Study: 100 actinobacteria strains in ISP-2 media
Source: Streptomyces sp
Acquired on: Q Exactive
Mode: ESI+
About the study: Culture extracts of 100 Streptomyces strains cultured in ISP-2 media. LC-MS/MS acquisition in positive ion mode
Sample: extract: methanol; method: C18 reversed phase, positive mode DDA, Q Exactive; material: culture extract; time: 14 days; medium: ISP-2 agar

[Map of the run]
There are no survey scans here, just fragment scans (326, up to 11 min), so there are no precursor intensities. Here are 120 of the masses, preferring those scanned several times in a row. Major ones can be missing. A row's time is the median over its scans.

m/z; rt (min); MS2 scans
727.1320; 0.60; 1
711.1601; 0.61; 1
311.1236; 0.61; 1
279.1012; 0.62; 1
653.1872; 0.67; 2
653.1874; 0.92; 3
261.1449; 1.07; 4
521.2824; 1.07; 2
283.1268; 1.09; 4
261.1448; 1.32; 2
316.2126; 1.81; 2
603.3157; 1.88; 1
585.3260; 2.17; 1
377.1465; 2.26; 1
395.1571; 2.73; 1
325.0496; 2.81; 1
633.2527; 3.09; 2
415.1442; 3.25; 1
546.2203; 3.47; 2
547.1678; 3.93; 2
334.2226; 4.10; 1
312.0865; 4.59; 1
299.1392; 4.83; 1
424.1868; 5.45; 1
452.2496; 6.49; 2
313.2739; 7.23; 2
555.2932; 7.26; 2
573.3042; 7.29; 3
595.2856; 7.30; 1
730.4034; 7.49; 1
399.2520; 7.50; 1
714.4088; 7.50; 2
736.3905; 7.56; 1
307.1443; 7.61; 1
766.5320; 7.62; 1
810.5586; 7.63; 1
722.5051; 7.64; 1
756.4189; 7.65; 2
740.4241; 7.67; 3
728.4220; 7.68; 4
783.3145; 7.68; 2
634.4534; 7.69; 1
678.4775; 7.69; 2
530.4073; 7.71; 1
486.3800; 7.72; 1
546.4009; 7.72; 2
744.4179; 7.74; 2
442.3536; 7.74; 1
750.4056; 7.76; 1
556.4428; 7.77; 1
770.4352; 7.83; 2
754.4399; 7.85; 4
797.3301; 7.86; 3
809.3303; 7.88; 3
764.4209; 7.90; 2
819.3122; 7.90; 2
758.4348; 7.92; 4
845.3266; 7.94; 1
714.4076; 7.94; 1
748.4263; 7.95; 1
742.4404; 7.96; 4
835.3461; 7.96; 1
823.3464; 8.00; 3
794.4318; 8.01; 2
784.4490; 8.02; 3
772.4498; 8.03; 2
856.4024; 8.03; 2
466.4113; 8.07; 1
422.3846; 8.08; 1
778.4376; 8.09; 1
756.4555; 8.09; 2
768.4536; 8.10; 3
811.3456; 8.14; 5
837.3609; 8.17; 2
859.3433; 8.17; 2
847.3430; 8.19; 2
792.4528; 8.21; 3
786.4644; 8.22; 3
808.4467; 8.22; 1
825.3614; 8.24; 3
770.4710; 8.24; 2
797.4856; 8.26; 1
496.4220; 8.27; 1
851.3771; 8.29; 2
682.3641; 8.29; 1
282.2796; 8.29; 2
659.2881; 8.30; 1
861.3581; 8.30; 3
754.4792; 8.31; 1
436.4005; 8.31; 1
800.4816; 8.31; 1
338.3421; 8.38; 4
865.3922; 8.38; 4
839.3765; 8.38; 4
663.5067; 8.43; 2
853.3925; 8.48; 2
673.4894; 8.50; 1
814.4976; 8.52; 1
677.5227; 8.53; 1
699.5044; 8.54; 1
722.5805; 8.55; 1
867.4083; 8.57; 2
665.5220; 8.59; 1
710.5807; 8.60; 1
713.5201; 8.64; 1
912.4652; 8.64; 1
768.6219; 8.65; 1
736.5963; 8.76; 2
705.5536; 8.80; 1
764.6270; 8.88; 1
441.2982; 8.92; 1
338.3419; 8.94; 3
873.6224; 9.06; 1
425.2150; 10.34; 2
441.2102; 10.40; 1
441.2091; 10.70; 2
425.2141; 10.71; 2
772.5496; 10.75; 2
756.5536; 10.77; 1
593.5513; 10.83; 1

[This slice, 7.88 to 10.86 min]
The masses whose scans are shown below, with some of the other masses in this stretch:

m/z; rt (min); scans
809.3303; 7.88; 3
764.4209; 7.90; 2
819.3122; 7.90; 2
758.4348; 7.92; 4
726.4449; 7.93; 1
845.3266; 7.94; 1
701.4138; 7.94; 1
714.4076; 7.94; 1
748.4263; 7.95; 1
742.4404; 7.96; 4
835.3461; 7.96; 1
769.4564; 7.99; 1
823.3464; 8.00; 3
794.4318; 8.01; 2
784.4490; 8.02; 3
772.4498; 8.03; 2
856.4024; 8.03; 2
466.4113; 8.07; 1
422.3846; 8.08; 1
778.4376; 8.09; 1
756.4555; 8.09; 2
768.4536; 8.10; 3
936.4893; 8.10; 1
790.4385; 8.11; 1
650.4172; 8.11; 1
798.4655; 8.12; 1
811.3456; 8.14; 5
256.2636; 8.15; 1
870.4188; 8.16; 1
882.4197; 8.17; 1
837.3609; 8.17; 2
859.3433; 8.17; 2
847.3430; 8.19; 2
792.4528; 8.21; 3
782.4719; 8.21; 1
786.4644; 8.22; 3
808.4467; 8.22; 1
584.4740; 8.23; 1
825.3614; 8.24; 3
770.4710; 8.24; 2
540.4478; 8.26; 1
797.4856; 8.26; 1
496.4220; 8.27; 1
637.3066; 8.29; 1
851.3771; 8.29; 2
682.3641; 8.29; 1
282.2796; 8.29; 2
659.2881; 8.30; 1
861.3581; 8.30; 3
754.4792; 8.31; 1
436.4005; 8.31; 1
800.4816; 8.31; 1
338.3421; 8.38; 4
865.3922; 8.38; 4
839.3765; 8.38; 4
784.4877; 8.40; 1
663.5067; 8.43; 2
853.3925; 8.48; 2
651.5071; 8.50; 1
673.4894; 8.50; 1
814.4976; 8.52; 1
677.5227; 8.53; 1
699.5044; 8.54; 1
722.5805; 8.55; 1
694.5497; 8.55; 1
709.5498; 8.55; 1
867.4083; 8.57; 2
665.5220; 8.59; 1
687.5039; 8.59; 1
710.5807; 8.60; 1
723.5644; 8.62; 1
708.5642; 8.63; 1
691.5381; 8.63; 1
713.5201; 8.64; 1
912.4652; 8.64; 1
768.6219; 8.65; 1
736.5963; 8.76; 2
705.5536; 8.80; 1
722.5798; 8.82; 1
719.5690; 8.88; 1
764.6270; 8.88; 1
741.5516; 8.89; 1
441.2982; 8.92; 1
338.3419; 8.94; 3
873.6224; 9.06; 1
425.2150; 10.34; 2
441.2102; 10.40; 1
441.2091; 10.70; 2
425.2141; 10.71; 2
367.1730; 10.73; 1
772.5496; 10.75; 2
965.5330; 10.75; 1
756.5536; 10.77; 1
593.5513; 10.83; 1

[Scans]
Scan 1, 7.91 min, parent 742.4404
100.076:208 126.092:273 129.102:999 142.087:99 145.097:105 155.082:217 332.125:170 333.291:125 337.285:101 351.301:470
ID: [M+H]+ of C39H59N5O9; a weak lead is Nocardimicin C, CCCCCCCCCCCC(OC(=O)C(CCCCN(O)C(C)=O)NC(=O)c1coc(-c2ccccc2O)n1)C(C)C(=O)NC1CCCCNC1=O or something close to it. Likely class: Carboxylic acids and derivatives.
Annotated peaks:
  100.076 C5H10NO+
  126.092 C7H12NO+
  129.102 C6H13N2O+
  142.087 C7H12NO2+
  145.097 C6H13N2O2+
  155.082 C7H11N2O2+
  332.125 C16H18N3O5+
  333.291 C21H37N2O+
  337.285 C20H37N2O2+
  351.301 C21H39N2O2+

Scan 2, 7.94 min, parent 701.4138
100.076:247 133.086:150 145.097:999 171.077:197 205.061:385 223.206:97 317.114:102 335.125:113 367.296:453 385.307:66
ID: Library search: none. No confident formula. Small ions: 133.086 C6H13O3+, 100.076 C5H10NO+.

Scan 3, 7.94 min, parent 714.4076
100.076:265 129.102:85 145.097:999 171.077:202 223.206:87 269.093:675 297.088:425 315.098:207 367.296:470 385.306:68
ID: Ion formula probably C37H56N5O9+. This scan alone may not settle the call.
Annotated peaks:
  100.076 C5H10NO+
  129.102 C6H13N2O+
  145.097 C6H13N2O2+
  171.077 C7H11N2O3+
  223.206 C15H27O+
  269.093 C15H13N2O3+
  297.088 C16H13N2O4+
  315.098 C16H15N2O5+
  367.296 C21H39N2O3+
  385.306 C21H41N2O4+

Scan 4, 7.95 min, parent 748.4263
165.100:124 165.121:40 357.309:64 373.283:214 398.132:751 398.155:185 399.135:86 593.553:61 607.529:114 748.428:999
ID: Ion formula probably C39H59N5NaO8+.
Annotated peaks:
  165.100 C7H14N2NaO+
  748.428 C39H59N5NaO8+ (precursor)

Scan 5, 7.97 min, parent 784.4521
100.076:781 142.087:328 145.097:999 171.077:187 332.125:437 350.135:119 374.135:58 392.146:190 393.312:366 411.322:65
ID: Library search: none. No confident formula. Small ions: 145.097 C6H13N2O2+, 142.087 C7H12NO2+, 100.076 C5H10NO+.

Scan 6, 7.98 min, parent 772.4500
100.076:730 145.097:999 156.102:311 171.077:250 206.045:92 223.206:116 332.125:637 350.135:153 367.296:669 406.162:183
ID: [M+H]+ of C40H61N5O10; a weak lead is CCCCCCCCCCCC(OC(=O)C(CCCCN(O)C(=O)CC)NC(=O)c1coc(-c2ccccc2O)n1)C(C)C(=O)NC1CCCCN(O)C1=O or something close to it. Likely class: Carboxylic acids and derivatives.
Possible structures for C40H61N5O10 [M+H]+ (probability):
  CCCCCCCCCCCC(OC(=O)C(CCCCN(O)C(=O)CC)NC(=O)c1coc(-c2ccccc2O)n1)C(C)C(=O)NC1CCCCN(O)C1=O: 0.26
  something else: 0.74
Annotated peaks:
  100.076 C5H10NO+
  145.097 C6H13N2O2+
  156.102 C8H14NO2+
  171.077 C7H11N2O3+
  223.206 C15H27O+
  332.125 C16H18N3O5+
  350.135 C16H20N3O6+
  367.296 C21H39N2O3+
  406.162 C19H24N3O7+

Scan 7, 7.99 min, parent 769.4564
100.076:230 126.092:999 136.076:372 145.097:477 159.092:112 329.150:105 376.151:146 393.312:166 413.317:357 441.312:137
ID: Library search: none. No confident formula. Small ions: 159.092 C10H11N2+, 145.097 C6H13N2O2+, 136.076 C8H10NO+, 126.092 C7H12NO+, 100.076 C5H10NO+.

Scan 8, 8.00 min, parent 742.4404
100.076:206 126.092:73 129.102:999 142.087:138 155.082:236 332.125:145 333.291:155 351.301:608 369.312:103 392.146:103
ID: Likely Nocardimicin C, CCCCCCCCCCCC(OC(=O)C(CCCCN(O)C(C)=O)NC(=O)c1coc(-c2ccccc2O)n1)C(C)C(=O)NC1CCCCNC1=O or a close isomer (C39H59N5O9, [M+H]+). Likely class: Carboxylic acids and derivatives.
Annotated peaks:
  100.076 C5H10NO+
  126.092 C7H12NO+
  129.102 C6H13N2O+
  142.087 C7H12NO2+
  155.082 C7H11N2O2+
  332.125 C16H18N3O5+
  333.291 C21H37N2O+
  351.301 C21H39N2O2+
  369.312 C21H41N2O3+
  392.146 C18H22N3O7+

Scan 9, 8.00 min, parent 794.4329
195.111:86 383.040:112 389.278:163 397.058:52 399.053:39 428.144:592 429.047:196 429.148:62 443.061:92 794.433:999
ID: Comes out with scan 6, and together they fit one molecule, C40H61N5O10, as [M+H]+ there and [M+Na]+ here. That would make the ion C40H61N5NaO10+.
Possible structures for C40H61N5O10 [M+Na]+ (probability):
  CCCCCCCCCCCC(OC(=O)C(CCCCN(O)C(=O)CC)NC(=O)c1coc(-c2ccccc2O)n1)C(C)C(=O)NC1CCCCN(O)C1=O: 0.18
  something else: 0.82
Annotated peaks:
  195.111 C8H16N2NaO2+
  794.433 C40H61N5NaO10+ (precursor)

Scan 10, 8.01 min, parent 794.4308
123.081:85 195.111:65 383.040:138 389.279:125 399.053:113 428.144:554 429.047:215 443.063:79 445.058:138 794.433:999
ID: Appears at about the same time as scan 6, and together they fit one molecule, C40H61N5O10, as [M+H]+ there and [M+Na]+ here. The ion is then C40H61N5NaO10+.
Possible structures for C40H61N5O10 [M+Na]+ (probability):
  CCCCCCCCCCCC(OC(=O)C(CCCCN(O)C(=O)CC)NC(=O)c1coc(-c2ccccc2O)n1)C(C)C(=O)NC1CCCCN(O)C1=O: 0.18
  something else: 0.82
Annotated peaks:
  123.081 C8H11O+
  195.111 C8H16N2NaO2+
  445.058 C16H14N4NaO10+
  794.433 C40H61N5NaO10+ (precursor)

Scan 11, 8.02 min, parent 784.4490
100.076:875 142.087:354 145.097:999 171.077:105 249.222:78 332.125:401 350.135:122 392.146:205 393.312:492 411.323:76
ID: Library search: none. No confident formula. Small ions: 142.087 C7H12NO2+, 100.076 C5H10NO+.

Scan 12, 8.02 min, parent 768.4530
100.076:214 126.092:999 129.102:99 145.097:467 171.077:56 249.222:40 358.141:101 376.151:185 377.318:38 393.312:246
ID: Ion formula probably C41H62N5O9+.
Annotated peaks:
  100.076 C5H10NO+
  126.092 C7H12NO+
  129.102 C6H13N2O+
  145.097 C6H13N2O2+
  171.077 C7H11N2O3+
  358.141 C18H20N3O5+
  376.151 C18H22N3O6+
  393.312 C23H41N2O3+

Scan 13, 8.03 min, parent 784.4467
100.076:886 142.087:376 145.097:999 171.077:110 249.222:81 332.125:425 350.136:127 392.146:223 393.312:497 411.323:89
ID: Ion formula probably C39H63N5NaO10+. Another ion of the same compound would help confirm this.
Annotated peaks:
  100.076 C5H10NO+
  142.087 C7H12NO2+
  145.097 C6H13N2O2+
  171.077 C7H11N2O3+
  249.222 C17H29O+

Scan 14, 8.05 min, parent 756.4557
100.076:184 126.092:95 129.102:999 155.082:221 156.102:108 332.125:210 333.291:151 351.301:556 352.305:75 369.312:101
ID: C40H62N5O9+; most likely C40H61N5O9 as [M+H]+. No structure assigned. Likely class: Carboxylic acids and derivatives.
Annotated peaks:
  100.076 C5H10NO+
  126.092 C7H12NO+
  129.102 C6H13N2O+
  155.082 C7H11N2O2+
  156.102 C8H14NO2+
  332.125 C16H18N3O5+
  333.291 C21H37N2O+
  351.301 C21H39N2O2+
  369.312 C21H41N2O3+

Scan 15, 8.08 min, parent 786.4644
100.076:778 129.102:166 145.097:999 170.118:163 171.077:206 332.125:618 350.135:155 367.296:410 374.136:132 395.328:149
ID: [M+H]+ of C41H63N5O10; a weak lead is Nocardimicin D, CCCCCCCCCCCCCC(OC(=O)C(CCCCN(O)C(C)=O)NC(=O)c1coc(-c2ccccc2O)n1)C(C)C(=O)NC1CCCCN(O)C1=O or something close to it. Likely class: Carboxylic acids and derivatives.
Annotated peaks:
  100.076 C5H10NO+
  129.102 C6H13N2O+
  145.097 C6H13N2O2+
  170.118 C9H16NO2+
  171.077 C7H11N2O3+
  332.125 C16H18N3O5+
  350.135 C16H20N3O6+
  367.296 C21H39N2O3+
  395.328 C23H43N2O3+

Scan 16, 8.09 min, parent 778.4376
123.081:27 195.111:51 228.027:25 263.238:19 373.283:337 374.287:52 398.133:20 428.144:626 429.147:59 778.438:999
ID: Comes out with scan 14, and together they fit one molecule, C40H61N5O9, as [M+H]+ there and [M+Na]+ here. The ion is then C40H61N5NaO9+.
Annotated peaks:
  123.081 C8H11O+
  195.111 C8H16N2NaO2+
  778.438 C40H61N5NaO9+ (precursor)

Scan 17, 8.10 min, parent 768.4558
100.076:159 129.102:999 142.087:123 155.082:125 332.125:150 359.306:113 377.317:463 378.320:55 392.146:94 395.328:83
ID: Ion formula probably C41H62N5O9+.
Annotated peaks:
  100.076 C5H10NO+
  129.102 C6H13N2O+
  142.087 C7H12NO2+
  155.082 C7H11N2O2+
  332.125 C16H18N3O5+
  359.306 C23H39N2O+
  377.317 C23H41N2O2+
  392.146 C18H22N3O7+
  395.328 C23H43N2O3+

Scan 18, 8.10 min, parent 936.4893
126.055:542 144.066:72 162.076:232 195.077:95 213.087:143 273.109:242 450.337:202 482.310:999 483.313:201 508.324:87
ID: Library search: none. No confident formula. Small ions: 144.066 C6H10NO3+, 126.055 C6H8NO2+.

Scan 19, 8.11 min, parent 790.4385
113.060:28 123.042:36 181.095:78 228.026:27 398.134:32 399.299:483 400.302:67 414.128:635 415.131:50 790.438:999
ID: Ion formula probably C41H61N5NaO9+.
Annotated peaks:
  113.060 C6H9O2+
  123.042 C5H8NaO2+
  181.095 C7H14N2NaO2+
  228.026 C10H7NNaO4+
  790.438 C41H61N5NaO9+ (precursor)

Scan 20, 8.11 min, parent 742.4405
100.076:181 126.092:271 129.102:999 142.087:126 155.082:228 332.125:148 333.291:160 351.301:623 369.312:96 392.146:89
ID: [M+H]+ of C39H59N5O9; a weak lead is Nocardimicin C, CCCCCCCCCCCC(OC(=O)C(CCCCN(O)C(C)=O)NC(=O)c1coc(-c2ccccc2O)n1)C(C)C(=O)NC1CCCCNC1=O or something close to it. Likely class: Carboxylic acids and derivatives.
Annotated peaks:
  100.076 C5H10NO+
  126.092 C7H12NO+
  129.102 C6H13N2O+
  142.087 C7H12NO2+
  155.082 C7H11N2O2+
  332.125 C16H18N3O5+
  333.291 C21H37N2O+
  351.301 C21H39N2O2+
  369.312 C21H41N2O3+
  392.146 C18H22N3O7+

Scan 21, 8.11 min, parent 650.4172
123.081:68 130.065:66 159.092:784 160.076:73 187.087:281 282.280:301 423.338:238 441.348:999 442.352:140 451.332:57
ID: C38H56N3O6+; most likely C38H55N3O6 as [M+H]+. No structure assigned. Likely class: Carboxylic acids and derivatives.
Possible structures for C38H55N3O6 [M+H]+ (probability):
  CCCCCCCCCCCCCCCC(O)CC(=O)NC(Cc1c[nH]c2ccccc12)C(=O)NC(Cc1ccc(O)cc1)C(=O)O (in silico): 0.19
  something else: 0.81
Annotated peaks:
  123.081 C8H11O+
  130.065 C9H8N+
  159.092 C10H11N2+
  160.076 C10H10NO+
  187.087 C11H11N2O+
  282.280 C18H36NO+
  423.338 C28H43N2O+
  441.348 C28H45N2O2+
  451.332 C29H43N2O2+

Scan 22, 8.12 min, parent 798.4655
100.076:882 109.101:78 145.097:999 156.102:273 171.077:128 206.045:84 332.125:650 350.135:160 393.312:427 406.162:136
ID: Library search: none. No confident formula. Small ions: 156.102 C8H14NO2+, 109.101 C8H13+, 100.076 C5H10NO+.

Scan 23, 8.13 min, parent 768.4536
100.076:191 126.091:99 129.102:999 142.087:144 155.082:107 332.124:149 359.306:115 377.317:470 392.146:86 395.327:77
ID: Ion formula probably C41H62N5O9+.
Annotated peaks:
  100.076 C5H10NO+
  126.091 C7H12NO+
  129.102 C6H13N2O+
  142.087 C7H12NO2+
  155.082 C7H11N2O2+
  332.124 C16H18N3O5+
  359.306 C23H39N2O+
  377.317 C23H41N2O2+
  392.146 C18H22N3O7+
  395.327 C23H43N2O3+

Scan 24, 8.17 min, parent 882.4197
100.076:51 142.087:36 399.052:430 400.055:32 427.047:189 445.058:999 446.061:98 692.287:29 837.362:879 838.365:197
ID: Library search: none. No confident formula. Neutral losses: C2H7N to 837.362. Small ions: 100.076 C5H10NO+.

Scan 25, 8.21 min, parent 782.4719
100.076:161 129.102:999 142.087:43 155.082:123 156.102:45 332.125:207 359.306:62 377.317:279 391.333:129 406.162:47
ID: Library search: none. No confident formula. Small ions: 129.102 C6H13N2O+, 100.076 C5H10NO+.

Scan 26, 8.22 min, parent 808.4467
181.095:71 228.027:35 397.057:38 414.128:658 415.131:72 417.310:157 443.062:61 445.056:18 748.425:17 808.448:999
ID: Appears at about the same time as scan 15, and together they fit one molecule, C41H63N5O10, as [M+H]+ there and [M+Na]+ here. So this ion is probably C41H63N5NaO10+.
Possible structures for C41H63N5O10 [M+Na]+ (probability):
  Nocardimicin D, CCCCCCCCCCCCCC(OC(=O)C(CCCCN(O)C(C)=O)NC(=O)c1coc(-c2ccccc2O)n1)C(C)C(=O)NC1CCCCN(O)C1=O: 0.43
  something else: 0.57
Annotated peaks:
  181.095 C7H14N2NaO2+
  808.448 C41H63N5NaO10+ (precursor)

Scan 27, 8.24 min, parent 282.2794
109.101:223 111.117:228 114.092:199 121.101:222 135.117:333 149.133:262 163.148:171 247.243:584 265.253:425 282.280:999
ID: Composition C18H36NO+; not identified further. Likely class: Fatty Acyls.
Annotated peaks:
  109.101 C8H13+
  111.117 C8H15+
  114.092 C6H12NO+
  121.101 C9H13+
  135.117 C10H15+
  149.133 C11H17+
  247.243 C18H31+
  265.253 C18H33O+
  282.280 C18H36NO+ (precursor)

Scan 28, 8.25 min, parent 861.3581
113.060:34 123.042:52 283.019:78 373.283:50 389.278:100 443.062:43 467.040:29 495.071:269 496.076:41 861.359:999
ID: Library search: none. No confident formula. Small ions: 113.060 C6H9O2+.

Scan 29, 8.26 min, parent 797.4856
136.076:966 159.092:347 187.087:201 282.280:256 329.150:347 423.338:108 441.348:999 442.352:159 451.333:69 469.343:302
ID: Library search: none. No confident formula. Small ions: 159.092 C10H11N2+, 136.076 C8H10NO+.

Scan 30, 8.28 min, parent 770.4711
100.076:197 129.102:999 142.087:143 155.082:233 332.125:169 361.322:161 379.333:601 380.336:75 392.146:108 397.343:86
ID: [M+H]+ of C41H63N5O9; a weak lead is Nocardimicin E, CCCCCCCCCCCCCC(OC(=O)C(CCCCN(O)C(C)=O)NC(=O)c1coc(-c2ccccc2O)n1)C(C)C(=O)NC1CCCCNC1=O or something close to it. Likely class: Carboxylic acids and derivatives.
Possible structures for C41H63N5O9 [M+H]+ (probability):
  Nocardimicin E, CCCCCCCCCCCCCC(OC(=O)C(CCCCN(O)C(C)=O)NC(=O)c1coc(-c2ccccc2O)n1)C(C)C(=O)NC1CCCCNC1=O: 0.36
  something else: 0.64
Annotated peaks:
  100.076 C5H10NO+
  129.102 C6H13N2O+
  142.087 C7H12NO2+
  155.082 C7H11N2O2+
  332.125 C16H18N3O5+
  361.322 C23H41N2O+
  379.333 C23H43N2O2+
  392.146 C18H22N3O7+
  397.343 C23H45N2O3+

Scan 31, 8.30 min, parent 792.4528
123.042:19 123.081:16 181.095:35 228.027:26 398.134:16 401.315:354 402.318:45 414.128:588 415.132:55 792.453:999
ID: Elutes with scan 30, and the two masses fit one molecule, C41H63N5O9, as [M+H]+ there and [M+Na]+ here. [M+Na]+ of C41H63N5O9; a weak lead is Nocardimicin E, CCCCCCCCCCCCCC(OC(=O)C(CCCCN(O)C(C)=O)NC(=O)c1coc(-c2ccccc2O)n1)C(C)C(=O)NC1CCCCNC1=O or something close to it. Likely class: Carboxylic acids and derivatives.
Annotated peaks:
  181.095 C7H14N2NaO2+
  792.453 C41H63N5NaO9+ (precursor)

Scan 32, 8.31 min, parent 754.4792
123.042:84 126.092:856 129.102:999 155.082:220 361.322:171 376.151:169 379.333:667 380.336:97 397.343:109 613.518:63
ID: Ion formula probably C41H64N5O8+.
Annotated peaks:
  126.092 C7H12NO+
  129.102 C6H13N2O+
  155.082 C7H11N2O2+
  361.322 C23H41N2O+
  376.151 C18H22N3O6+
  379.333 C23H43N2O2+
  397.343 C23H45N2O3+

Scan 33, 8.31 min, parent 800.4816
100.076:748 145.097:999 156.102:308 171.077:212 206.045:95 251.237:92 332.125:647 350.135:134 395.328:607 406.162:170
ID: Composition C42H66N5O10+; not identified further. Likely class: Carboxylic acids and derivatives.
Annotated peaks:
  100.076 C5H10NO+
  145.097 C6H13N2O2+
  156.102 C8H14NO2+
  171.077 C7H11N2O3+
  251.237 C17H31O+
  332.125 C16H18N3O5+
  350.135 C16H20N3O6+
  395.328 C23H43N2O3+
  406.162 C19H24N3O7+

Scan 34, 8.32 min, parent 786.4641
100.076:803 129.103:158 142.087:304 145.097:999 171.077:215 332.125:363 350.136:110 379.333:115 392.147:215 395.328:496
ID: C41H64N5O10+; most likely C41H63N5O10 as [M+H]+. No structure assigned. Likely class: Carboxylic acids and derivatives.
Possible structures for C41H63N5O10 [M+H]+ (probability):
  Nocardimicin D, CCCCCCCCCCCCCC(OC(=O)C(CCCCN(O)C(C)=O)NC(=O)c1coc(-c2ccccc2O)n1)C(C)C(=O)NC1CCCCN(O)C1=O: 0.44
  something else: 0.56
Annotated peaks:
  100.076 C5H10NO+
  129.103 C6H13N2O+
  142.087 C7H12NO2+
  145.097 C6H13N2O2+
  171.077 C7H11N2O3+
  332.125 C16H18N3O5+
  350.136 C16H20N3O6+
  379.333 C23H43N2O2+
  395.328 C23H43N2O3+

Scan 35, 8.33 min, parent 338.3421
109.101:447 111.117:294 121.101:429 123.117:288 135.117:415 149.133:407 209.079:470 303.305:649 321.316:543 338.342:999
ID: Tentatively the lipid FA 22:1 amide (C22H43NO, [M+H]+).
Annotated peaks:
  109.101 C8H13+
  111.117 C8H15+
  121.101 C9H13+
  123.117 C9H15+
  135.117 C10H15+
  149.133 C11H17+
  303.305 C22H39+
  321.316 C22H41O+
  338.342 C22H44NO+ (precursor)

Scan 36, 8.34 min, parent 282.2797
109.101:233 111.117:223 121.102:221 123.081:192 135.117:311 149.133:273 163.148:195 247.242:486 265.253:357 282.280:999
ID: Tentatively the lipid FA 18:1 amide (C18H35NO, [M+H]+).
Annotated peaks:
  109.101 C8H13+
  111.117 C8H15+
  121.102 C9H13+
  123.081 C8H11O+
  135.117 C10H15+
  149.133 C11H17+
  247.242 C18H31+
  265.253 C18H33O+
  282.280 C18H36NO+ (precursor)

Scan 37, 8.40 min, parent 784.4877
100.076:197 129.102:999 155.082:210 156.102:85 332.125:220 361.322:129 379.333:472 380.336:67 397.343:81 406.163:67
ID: Ion formula probably C42H66N5O9+. Likely class: Carboxylic acids and derivatives.
Annotated peaks:
  100.076 C5H10NO+
  129.102 C6H13N2O+
  155.082 C7H11N2O2+
  156.102 C8H14NO2+
  332.125 C16H18N3O5+
  361.322 C23H41N2O+
  379.333 C23H43N2O2+
  397.343 C23H45N2O3+

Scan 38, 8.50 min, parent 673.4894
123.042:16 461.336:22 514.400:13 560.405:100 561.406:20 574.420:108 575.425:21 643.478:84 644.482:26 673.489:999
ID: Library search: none. No confident formula. Neutral losses: CH2O to 643.478.

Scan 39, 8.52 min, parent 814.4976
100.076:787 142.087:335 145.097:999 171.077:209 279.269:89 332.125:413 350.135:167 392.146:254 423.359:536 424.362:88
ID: C43H68N5O10+; most likely C43H67N5O10 as [M+H]+. No structure assigned.
Possible structures for C43H67N5O10 [M+H]+ (probability):
  Nocardimicin F, CCCCCCCCCCCCCCCC(OC(=O)C(CCCCN(O)C(C)=O)NC(=O)c1coc(-c2ccccc2O)n1)C(C)C(=O)NC1CCCCN(O)C1=O: 0.38
  something else: 0.62
Annotated peaks:
  100.076 C5H10NO+
  142.087 C7H12NO2+
  145.097 C6H13N2O2+
  171.077 C7H11N2O3+
  279.269 C19H35O+
  332.125 C16H18N3O5+
  350.135 C16H20N3O6+
  392.146 C18H22N3O7+
  423.359 C25H47N2O3+

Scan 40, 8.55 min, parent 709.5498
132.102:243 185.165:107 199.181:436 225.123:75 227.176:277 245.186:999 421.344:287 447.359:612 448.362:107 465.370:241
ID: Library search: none. Formula candidates: C37H78N2O8P+ 0.35. Small ions: 132.102 C6H14NO2+.

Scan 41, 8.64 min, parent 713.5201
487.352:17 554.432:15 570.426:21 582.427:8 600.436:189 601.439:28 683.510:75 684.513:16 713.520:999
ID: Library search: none. Formula candidates: C41H69N4O6+ 0.10. Neutral losses: CH2O to 683.510.

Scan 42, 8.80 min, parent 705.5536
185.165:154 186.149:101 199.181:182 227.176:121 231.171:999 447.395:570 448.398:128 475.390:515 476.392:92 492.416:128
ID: C40H73N4O6+; most likely C40H72N4O6 as [M+H]+. No structure assigned. Likely class: Carboxylic acids and derivatives.
Annotated peaks:
  185.165 C10H21N2O+
  186.149 C10H20NO2+
  199.181 C11H23N2O+
  227.176 C12H23N2O2+
  231.171 C11H23N2O3+
  447.395 C28H51N2O2+
  475.390 C29H51N2O3+
  492.416 C29H54N3O3+

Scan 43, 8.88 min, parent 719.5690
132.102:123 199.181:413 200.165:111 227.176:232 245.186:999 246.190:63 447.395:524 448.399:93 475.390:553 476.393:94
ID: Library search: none. Formula candidates: C39H80N2O7P+ 0.52. If right, neutral C39H79N2O7P, [M+H]+. If C39H80N2O7P+: assigned product ions: 475.390 C27H56O4P+, 447.395 C26H56O3P+, 245.186 C12H25N2O3+, 227.176 C12H23N2O2+, 200.165 C11H22NO2+, 199.181 C11H23N2O+, 132.102 C6H14NO2+.

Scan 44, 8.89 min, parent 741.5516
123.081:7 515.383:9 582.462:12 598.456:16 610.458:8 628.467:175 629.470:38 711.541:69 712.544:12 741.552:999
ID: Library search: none. Formula candidates: C41H78N2O7P+ 0.29; C43H73N4O6+ 0.27. Neutral losses: CH2O to 711.541.

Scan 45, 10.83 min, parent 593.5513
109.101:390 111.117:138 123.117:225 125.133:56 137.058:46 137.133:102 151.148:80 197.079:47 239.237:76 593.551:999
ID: Composition C38H73O4+; not identified further.
Annotated peaks:
  109.101 C8H13+
  111.117 C8H15+
  123.117 C9H15+
  125.133 C9H17+
  137.133 C10H17+
  151.148 C11H19+
  239.237 C16H31O+
  593.551 C38H73O4+ (precursor)

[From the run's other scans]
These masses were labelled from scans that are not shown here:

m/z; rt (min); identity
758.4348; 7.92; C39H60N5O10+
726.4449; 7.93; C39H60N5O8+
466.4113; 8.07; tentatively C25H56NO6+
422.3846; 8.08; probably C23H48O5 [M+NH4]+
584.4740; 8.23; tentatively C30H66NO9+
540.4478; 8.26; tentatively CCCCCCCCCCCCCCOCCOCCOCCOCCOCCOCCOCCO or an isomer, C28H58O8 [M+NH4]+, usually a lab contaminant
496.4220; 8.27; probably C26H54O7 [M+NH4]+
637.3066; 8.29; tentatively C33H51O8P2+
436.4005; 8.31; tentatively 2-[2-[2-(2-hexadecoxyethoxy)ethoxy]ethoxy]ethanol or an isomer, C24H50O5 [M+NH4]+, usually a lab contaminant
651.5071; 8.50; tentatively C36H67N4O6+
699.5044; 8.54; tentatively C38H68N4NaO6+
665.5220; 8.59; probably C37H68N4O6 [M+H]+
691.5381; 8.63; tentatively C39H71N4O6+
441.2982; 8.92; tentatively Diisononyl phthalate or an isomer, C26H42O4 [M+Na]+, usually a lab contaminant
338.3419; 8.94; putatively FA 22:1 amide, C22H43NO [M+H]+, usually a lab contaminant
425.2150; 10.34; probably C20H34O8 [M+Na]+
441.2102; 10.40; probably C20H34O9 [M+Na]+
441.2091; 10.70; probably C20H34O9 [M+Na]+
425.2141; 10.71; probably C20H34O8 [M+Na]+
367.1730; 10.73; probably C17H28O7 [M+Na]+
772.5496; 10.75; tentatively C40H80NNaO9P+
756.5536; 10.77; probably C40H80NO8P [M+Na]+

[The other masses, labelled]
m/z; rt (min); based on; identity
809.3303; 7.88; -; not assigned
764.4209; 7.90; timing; probably [M+Na]+ of the molecule that gives 742.4404 (likely Nocardimicin C or an isomer)
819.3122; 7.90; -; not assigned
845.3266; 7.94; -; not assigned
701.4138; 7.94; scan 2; not assigned
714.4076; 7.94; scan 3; tentatively C37H56N5O9+
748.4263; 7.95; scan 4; tentatively C39H59N5NaO8+
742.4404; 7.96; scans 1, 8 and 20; likely Nocardimicin C or an isomer, C39H59N5O9 [M+H]+
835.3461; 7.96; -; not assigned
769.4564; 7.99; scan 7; not assigned
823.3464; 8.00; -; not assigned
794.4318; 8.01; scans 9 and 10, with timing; probably [M+Na]+ of the molecule that gives 772.4498 (C40H61N5O10)
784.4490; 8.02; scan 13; tentatively C39H63N5NaO10+
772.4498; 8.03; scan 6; tentatively CCCCCCCCCCCC(OC(=O)C(CCCCN(O)C(=O)CC)NC(=O)c1coc(-c2ccccc2O)n1)C(C)C(=O)NC1CCCCN(O)C1=O or an isomer, C40H61N5O10 [M+H]+
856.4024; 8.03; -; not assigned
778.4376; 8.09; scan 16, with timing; probably [M+Na]+ of the molecule that gives 756.4555 (C40H61N5O9)
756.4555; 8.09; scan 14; probably C40H61N5O9 [M+H]+
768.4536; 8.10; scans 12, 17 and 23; tentatively C41H62N5O9+
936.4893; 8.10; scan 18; not assigned
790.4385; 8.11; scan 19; tentatively C41H61N5NaO9+
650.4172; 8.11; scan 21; probably C38H55N3O6 [M+H]+
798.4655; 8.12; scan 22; not assigned
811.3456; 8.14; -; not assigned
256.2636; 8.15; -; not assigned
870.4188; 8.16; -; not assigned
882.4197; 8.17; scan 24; not assigned
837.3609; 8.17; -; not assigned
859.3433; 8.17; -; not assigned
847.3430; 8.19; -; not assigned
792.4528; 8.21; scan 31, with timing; probably [M+Na]+ of the molecule that gives 770.4710 (tentatively Nocardimicin E or an isomer)
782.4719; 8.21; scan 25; not assigned
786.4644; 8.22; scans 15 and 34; tentatively Nocardimicin D or an isomer, C41H63N5O10 [M+H]+
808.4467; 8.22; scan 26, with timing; probably [M+Na]+ of the molecule that gives 786.4644 (tentatively Nocardimicin D or an isomer)
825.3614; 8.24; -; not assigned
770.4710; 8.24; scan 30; tentatively Nocardimicin E or an isomer, C41H63N5O9 [M+H]+
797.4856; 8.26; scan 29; not assigned
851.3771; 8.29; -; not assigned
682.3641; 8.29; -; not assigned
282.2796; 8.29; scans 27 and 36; tentatively FA 18:1 amide, C18H35NO [M+H]+, usually a lab contaminant
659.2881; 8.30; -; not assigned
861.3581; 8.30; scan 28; not assigned
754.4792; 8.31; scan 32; tentatively C41H64N5O8+
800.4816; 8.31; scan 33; C42H66N5O10+
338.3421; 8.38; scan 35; tentatively FA 22:1 amide, C22H43NO [M+H]+, usually a lab contaminant
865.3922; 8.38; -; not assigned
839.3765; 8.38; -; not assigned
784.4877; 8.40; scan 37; tentatively C42H66N5O9+
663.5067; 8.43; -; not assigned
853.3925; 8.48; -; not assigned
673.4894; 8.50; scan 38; not assigned
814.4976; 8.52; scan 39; probably C43H67N5O10 [M+H]+
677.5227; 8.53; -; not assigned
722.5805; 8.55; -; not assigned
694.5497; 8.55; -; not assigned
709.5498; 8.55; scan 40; not assigned
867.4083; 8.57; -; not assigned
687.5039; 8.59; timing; probably [M+Na]+ of the molecule that gives 665.5220 (C37H68N4O6)
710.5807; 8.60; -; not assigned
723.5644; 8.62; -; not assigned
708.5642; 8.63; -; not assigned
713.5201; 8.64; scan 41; not assigned
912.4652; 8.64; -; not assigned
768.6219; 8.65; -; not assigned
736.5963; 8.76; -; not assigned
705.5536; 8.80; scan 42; probably C40H72N4O6 [M+H]+
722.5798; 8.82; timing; probably [M+NH4]+ of the molecule that gives 705.5536 (C40H72N4O6)
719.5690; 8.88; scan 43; not assigned
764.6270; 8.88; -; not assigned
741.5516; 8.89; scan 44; not assigned
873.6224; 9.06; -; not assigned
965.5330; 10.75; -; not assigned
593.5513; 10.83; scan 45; C38H73O4+

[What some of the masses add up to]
- At 7.96 min, 2 masses probably come from one molecule, likely Nocardimicin C or an isomer (C39H59N5O9): 742.4404 [M+H]+ and 764.4209 [M+Na]+.
- At 8.03 min, 2 masses probably come from one molecule, tentatively CCCCCCCCCCCC(OC(=O)C(CCCCN(O)C(=O)CC)NC(=O)c1coc(-c2ccccc2O)n1)C(C)C(=O)NC1CCCCN(O)C1=O or an isomer (C40H61N5O10): 772.4498 [M+H]+ and 794.4318 [M+Na]+.
- At 8.09 min, 2 masses probably come from one molecule, C40H61N5O9: 756.4555 [M+H]+ and 778.4376 [M+Na]+.
- At 8.22 min, 2 masses probably come from one molecule, tentatively Nocardimicin D or an isomer (C41H63N5O10): 786.4644 [M+H]+ and 808.4467 [M+Na]+.
- At 8.24 min, 2 masses probably come from one molecule, tentatively Nocardimicin E or an isomer (C41H63N5O9): 770.4710 [M+H]+ and 792.4528 [M+Na]+.
- At 8.59 min, 2 masses probably come from one molecule, C37H68N4O6: 665.5220 [M+H]+ and 687.5039 [M+Na]+.
- At 8.80 min, 2 masses probably come from one molecule, C40H72N4O6: 705.5536 [M+H]+ and 722.5798 [M+NH4]+.